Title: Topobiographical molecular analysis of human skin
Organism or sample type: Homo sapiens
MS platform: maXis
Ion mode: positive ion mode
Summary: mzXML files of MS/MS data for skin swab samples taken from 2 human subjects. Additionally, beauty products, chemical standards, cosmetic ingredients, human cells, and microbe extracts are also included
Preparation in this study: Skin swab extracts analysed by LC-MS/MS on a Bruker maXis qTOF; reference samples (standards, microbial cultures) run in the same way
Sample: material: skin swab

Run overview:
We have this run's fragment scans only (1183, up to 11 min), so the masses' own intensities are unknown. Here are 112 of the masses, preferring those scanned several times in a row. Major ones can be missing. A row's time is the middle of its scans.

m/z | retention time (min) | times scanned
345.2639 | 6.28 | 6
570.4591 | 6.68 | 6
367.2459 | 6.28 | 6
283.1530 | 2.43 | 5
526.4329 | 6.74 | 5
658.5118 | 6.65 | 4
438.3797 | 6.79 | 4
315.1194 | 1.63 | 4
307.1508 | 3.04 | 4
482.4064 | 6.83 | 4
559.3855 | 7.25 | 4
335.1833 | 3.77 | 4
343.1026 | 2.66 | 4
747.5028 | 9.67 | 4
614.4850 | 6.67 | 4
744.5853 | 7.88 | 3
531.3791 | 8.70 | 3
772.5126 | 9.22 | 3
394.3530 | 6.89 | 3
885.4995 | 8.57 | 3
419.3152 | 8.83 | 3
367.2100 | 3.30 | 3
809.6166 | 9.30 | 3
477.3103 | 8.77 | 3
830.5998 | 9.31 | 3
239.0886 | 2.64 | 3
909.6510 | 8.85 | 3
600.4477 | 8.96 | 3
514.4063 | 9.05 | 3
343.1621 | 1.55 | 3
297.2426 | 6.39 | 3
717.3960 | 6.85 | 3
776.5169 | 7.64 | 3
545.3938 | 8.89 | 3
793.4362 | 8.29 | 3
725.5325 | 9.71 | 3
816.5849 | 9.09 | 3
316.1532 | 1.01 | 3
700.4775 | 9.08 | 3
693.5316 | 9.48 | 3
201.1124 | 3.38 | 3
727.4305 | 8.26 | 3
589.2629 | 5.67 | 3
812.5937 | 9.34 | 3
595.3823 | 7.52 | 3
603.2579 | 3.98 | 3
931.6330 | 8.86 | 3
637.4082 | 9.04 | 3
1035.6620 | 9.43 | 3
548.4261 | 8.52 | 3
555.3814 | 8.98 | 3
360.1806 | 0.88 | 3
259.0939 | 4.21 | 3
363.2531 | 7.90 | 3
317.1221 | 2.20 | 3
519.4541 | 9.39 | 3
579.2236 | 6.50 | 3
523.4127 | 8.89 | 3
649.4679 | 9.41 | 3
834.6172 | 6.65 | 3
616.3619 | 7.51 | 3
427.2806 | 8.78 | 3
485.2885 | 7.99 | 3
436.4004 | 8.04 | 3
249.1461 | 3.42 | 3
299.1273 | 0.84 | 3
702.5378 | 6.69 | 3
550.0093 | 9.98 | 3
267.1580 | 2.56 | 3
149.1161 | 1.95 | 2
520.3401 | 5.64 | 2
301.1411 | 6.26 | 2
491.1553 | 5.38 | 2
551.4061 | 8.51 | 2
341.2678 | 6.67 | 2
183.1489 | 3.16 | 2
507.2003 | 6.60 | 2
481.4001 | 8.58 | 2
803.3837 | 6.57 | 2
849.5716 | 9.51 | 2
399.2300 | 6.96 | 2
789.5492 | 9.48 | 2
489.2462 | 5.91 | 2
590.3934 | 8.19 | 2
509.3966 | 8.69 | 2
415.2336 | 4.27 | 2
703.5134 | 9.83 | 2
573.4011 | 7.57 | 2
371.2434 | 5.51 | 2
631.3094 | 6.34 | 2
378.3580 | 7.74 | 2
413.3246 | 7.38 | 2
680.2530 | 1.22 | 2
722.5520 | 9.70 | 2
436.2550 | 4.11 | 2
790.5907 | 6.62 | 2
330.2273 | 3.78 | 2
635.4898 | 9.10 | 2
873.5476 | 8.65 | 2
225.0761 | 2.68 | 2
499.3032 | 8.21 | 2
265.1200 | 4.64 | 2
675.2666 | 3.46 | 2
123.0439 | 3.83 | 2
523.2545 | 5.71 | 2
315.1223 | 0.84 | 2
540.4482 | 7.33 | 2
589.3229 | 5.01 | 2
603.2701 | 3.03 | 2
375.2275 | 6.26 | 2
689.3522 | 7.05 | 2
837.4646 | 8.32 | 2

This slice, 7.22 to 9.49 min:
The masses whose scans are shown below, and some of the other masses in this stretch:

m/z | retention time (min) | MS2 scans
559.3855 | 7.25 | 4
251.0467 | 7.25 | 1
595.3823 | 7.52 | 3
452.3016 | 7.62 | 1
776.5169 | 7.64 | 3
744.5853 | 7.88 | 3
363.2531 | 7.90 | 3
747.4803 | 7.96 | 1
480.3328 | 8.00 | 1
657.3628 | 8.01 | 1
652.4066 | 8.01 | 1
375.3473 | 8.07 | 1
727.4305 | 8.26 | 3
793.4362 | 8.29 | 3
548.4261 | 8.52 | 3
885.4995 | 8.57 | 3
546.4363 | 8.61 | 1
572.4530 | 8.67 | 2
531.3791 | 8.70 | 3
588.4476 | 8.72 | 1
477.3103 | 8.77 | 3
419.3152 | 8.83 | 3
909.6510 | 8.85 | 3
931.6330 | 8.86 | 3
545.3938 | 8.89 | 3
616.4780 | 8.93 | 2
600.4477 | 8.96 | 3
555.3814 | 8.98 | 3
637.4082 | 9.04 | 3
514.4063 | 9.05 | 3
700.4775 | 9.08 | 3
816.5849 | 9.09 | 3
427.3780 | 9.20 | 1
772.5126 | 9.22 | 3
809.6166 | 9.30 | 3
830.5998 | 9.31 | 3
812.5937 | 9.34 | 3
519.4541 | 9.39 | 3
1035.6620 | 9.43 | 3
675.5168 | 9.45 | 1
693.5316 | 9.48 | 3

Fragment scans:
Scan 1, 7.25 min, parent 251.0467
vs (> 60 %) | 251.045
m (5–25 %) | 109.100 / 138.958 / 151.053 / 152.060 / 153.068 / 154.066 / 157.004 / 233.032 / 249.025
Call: Ion formula C12H12O4P+; adduct and structure open.
Assigned peaks:
m/z 251.045 precursor
m/z 233.032 C12H10O3P+ (H2O lost)
m/z 157.004 C6H6O3P+ (C6H6O lost)
m/z 153.068 C12H9+ (H3PO4 lost)
m/z 151.053 C12H7+

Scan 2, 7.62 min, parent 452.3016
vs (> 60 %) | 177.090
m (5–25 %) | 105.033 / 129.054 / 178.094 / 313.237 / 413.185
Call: Ion C25H42NO6+, likely [M+NH4]+ of C25H38O6; structure open.
Assigned peaks:
m/z 313.237 C18H33O4+ (C7H9NO2 lost)
m/z 177.090 C11H13O2+
m/z 129.054 C6H9O3+
m/z 105.033 C7H5O+

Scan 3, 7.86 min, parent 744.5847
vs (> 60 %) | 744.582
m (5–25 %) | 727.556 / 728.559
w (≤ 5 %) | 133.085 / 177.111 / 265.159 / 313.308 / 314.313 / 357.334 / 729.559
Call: Ion C38H82NO12+, likely [M+NH4]+ of C38H78O12; structure open. Likely class: Organooxygen compounds.
Chance of each structure for C38H78O12 [M+NH4]+:
CCCCCCCCCCCCCCCCOCCOCCOCCOCCOCCOCCOCCOCCOCCOCCOCCO, p=0.49
not listed, p=0.51
Assigned peaks:
m/z 744.582 precursor
m/z 727.556 C38H79O12+ (NH3 lost)
m/z 357.334 C22H45O3+
m/z 313.308 C20H41O2+
m/z 265.159 C19H21O+
m/z 177.111 C8H17O4+
m/z 133.085 C6H13O3+

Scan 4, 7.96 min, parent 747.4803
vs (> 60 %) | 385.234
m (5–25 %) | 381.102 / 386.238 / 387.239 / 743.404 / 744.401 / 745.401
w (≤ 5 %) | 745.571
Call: Tentatively Diheptyl phthalate, CCCCCCCOC(=O)c1ccccc1C(=O)OCCCCCCC or a related isomer (C22H34O4, [2M+Na]+). Another ion of the same compound would help confirm this.

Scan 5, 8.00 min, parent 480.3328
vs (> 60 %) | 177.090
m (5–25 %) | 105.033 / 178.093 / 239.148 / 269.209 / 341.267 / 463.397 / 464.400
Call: Ion C27H46NO6+, likely [M+NH4]+ of C27H42O6; structure open.
Assigned peaks:
m/z 341.267 C20H37O4+ (C7H9NO2 lost)
m/z 269.209 C16H29O3+
m/z 239.148 C10H23O6+
m/z 177.090 C11H13O2+
m/z 105.033 C7H5O+

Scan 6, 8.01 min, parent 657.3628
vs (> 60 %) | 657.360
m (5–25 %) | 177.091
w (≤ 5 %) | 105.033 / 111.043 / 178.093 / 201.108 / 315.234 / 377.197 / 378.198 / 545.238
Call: Ion C35H54NaO10+, likely [M+Na]+ of C35H54O10; structure open. Likely class: Benzene and substituted derivatives. Another ion of the same compound would help confirm this.
Assigned peaks:
m/z 657.360 precursor
m/z 545.238 C27H38NaO10+ (C8H16 lost)
m/z 377.197 C21H29O6+
m/z 201.108 C8H18NaO4+
m/z 177.091 C11H13O2+
m/z 105.033 C7H5O+

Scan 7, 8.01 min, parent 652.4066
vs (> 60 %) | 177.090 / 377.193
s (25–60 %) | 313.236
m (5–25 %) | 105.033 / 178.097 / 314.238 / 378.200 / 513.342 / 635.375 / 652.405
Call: Comes out with scan 6, and the two masses fit one molecule, C35H54O10, as [M+Na]+ there and [M+NH4]+ here. That would make the ion C35H58NO10+.
Assigned peaks:
m/z 652.405 precursor
m/z 635.375 C35H55O10+ (NH3 lost)
m/z 513.342 C28H49O8+ (C7H9NO2 lost)
m/z 377.193 C21H29O6+
m/z 313.236 C18H33O4+
m/z 177.090 C11H13O2+
m/z 105.033 C7H5O+

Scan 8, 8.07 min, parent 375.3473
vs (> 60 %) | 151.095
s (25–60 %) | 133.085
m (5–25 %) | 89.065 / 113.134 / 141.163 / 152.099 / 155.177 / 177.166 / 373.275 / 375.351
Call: Ion C22H47O4+, likely [M+H]+ of C22H46O4; structure open.
Chance of each structure for C22H46O4 [M+H]+:
2-[2-(2-hexadecoxyethoxy)ethoxy]ethanol, CCCCCCCCCCCCCCCCOCCOCCOCCO, p=0.52
2-[2-[2-(2-hexyldecoxy)ethoxy]ethoxy]ethanol, CCCCCCCCC(CCCCCC)COCCOCCOCCO, p=0.05
not listed, p=0.43
Assigned peaks:
m/z 155.177 C11H23+
m/z 151.095 C6H15O4+
m/z 141.163 C10H21+

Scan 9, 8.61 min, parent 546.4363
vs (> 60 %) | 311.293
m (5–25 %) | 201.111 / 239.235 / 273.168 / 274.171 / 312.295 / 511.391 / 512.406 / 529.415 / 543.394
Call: Ion C30H60NO7+, likely [M+NH4]+ of C30H56O7; structure open.
Assigned peaks:
m/z 511.391 C30H55O6+ (H2O + NH3 lost)
m/z 311.293 C20H39O2+
m/z 273.168 C14H25O5+
m/z 239.235 C16H31O+
m/z 201.111 C10H17O4+

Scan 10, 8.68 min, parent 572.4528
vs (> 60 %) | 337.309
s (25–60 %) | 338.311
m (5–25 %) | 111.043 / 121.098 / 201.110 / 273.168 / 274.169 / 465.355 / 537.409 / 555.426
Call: Ion C32H62NO7+, likely [M+NH4]+ of C32H58O7; structure open.
Assigned peaks:
m/z 555.426 C32H59O7+ (NH3 lost)
m/z 537.409 C32H57O6+ (H2O + NH3 lost)
m/z 337.309 C22H41O2+
m/z 273.168 C14H25O5+
m/z 201.110 C10H17O4+
m/z 111.043 C6H7O2+

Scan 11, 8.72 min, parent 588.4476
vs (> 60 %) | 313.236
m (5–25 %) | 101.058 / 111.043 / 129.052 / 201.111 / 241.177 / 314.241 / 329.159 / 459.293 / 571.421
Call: Ion C32H62NO8+, likely [M+NH4]+ of C32H58O8; structure open.
Assigned peaks:
m/z 571.421 C32H59O8+ (NH3 lost)
m/z 459.293 C24H43O8+ (C8H19N lost)
m/z 313.236 C18H33O4+
m/z 241.177 C14H25O3+
m/z 201.111 C10H17O4+
m/z 129.052 C6H9O3+
m/z 111.043 C6H7O2+
m/z 101.058 C5H9O2+

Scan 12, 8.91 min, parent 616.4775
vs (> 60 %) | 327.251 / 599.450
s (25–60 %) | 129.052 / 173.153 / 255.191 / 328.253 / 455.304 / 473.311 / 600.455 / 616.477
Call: Ion C34H66NO8+, likely [M+NH4]+ of C34H62O8; structure open. Likely class: Fatty Acyls.
Assigned peaks:
m/z 616.477 precursor
m/z 599.450 C34H63O8+ (NH3 lost)
m/z 473.311 C25H45O8+ (C9H21N lost)
m/z 327.251 C19H35O4+
m/z 255.191 C15H27O3+
m/z 173.153 C10H21O2+
m/z 129.052 C6H9O3+

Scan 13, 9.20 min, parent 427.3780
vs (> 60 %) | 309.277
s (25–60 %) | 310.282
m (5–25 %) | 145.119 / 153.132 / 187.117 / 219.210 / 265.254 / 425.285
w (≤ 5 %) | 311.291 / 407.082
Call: Ion C26H51O4+, likely [M+H]+ of C26H50O4; structure open.
Chance of each structure for C26H50O4 [M+H]+:
2-(2-butoxyethoxy)ethyl (Z)-octadec-9-enoate, CCCCCCCCC=CCCCCCCCC(=O)OCCOCCOCCCC, p=0.48
not listed, p=0.52
Assigned peaks:
m/z 311.291 C20H39O2+ (C6H12O2 lost)
m/z 309.277 C20H37O2+ (C6H14O2 lost)
m/z 265.254 C18H33O+ (C8H18O3 lost)
m/z 219.210 C16H27+

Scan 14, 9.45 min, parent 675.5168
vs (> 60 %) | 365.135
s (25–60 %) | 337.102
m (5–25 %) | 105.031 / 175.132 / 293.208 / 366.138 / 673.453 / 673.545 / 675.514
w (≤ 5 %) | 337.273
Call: Best ion formula, uncertain: C39H72NaO7+. Another ion of the same compound would help confirm this.

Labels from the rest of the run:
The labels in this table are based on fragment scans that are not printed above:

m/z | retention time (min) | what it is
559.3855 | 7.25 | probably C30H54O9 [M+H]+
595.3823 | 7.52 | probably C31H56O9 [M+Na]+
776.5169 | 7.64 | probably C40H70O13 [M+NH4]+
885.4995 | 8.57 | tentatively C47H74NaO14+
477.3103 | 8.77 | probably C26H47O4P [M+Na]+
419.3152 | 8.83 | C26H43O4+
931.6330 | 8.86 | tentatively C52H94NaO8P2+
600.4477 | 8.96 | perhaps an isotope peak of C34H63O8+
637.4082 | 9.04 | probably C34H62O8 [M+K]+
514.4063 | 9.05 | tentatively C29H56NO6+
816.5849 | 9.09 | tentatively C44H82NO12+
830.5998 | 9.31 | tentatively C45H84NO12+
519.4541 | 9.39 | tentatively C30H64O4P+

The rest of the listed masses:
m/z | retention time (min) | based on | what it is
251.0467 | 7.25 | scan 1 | C12H12O4P+
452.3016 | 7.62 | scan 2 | probably C25H38O6 [M+NH4]+
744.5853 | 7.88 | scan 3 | probably C38H78O12 [M+NH4]+
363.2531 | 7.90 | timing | probably [M+H]+ of the molecule that gives 747.4803 (tentatively Diheptyl phthalate or an isomer), usually a lab contaminant
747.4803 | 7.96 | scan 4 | tentatively Diheptyl phthalate or an isomer, C22H34O4 [2M+Na]+, usually a lab contaminant
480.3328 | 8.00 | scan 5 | probably C27H42O6 [M+NH4]+
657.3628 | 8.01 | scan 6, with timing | probably [M+Na]+ of the molecule that gives 652.4066 (C35H54O10)
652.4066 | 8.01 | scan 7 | probably C35H54O10 [M+NH4]+
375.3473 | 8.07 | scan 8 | probably C22H46O4 [M+H]+
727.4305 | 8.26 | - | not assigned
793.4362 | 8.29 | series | probably an ethoxylated polymer, in a series with steps of C2H4O
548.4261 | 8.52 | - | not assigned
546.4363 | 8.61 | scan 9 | probably C30H56O7 [M+NH4]+
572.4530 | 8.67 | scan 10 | probably C32H58O7 [M+NH4]+
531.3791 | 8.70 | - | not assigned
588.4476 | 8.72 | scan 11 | probably C32H58O8 [M+NH4]+
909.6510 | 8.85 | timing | probably [2M+H]+ of the molecule that gives 477.3103 (C26H47O4P)
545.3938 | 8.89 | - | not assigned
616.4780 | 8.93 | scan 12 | probably C34H62O8 [M+NH4]+
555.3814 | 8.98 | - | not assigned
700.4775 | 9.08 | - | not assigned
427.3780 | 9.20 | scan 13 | probably C26H50O4 [M+H]+
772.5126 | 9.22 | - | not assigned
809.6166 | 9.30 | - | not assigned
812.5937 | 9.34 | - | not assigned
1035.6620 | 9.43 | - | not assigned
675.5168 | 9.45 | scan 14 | tentatively C39H72NaO7+
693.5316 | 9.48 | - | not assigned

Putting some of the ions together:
- At 7.96 min, 2 masses probably come from one molecule, tentatively Diheptyl phthalate or an isomer (C22H34O4), usually a lab contaminant: 747.4803 [2M+Na]+ and 363.2531 [M+H]+.
- At 8.01 min, 2 masses probably come from one molecule, C35H54O10: 652.4066 [M+NH4]+ and 657.3628 [M+Na]+.
- At 8.77 min, 2 masses probably come from one molecule, C26H47O4P: 477.3103 [M+Na]+ and 909.6510 [2M+H]+.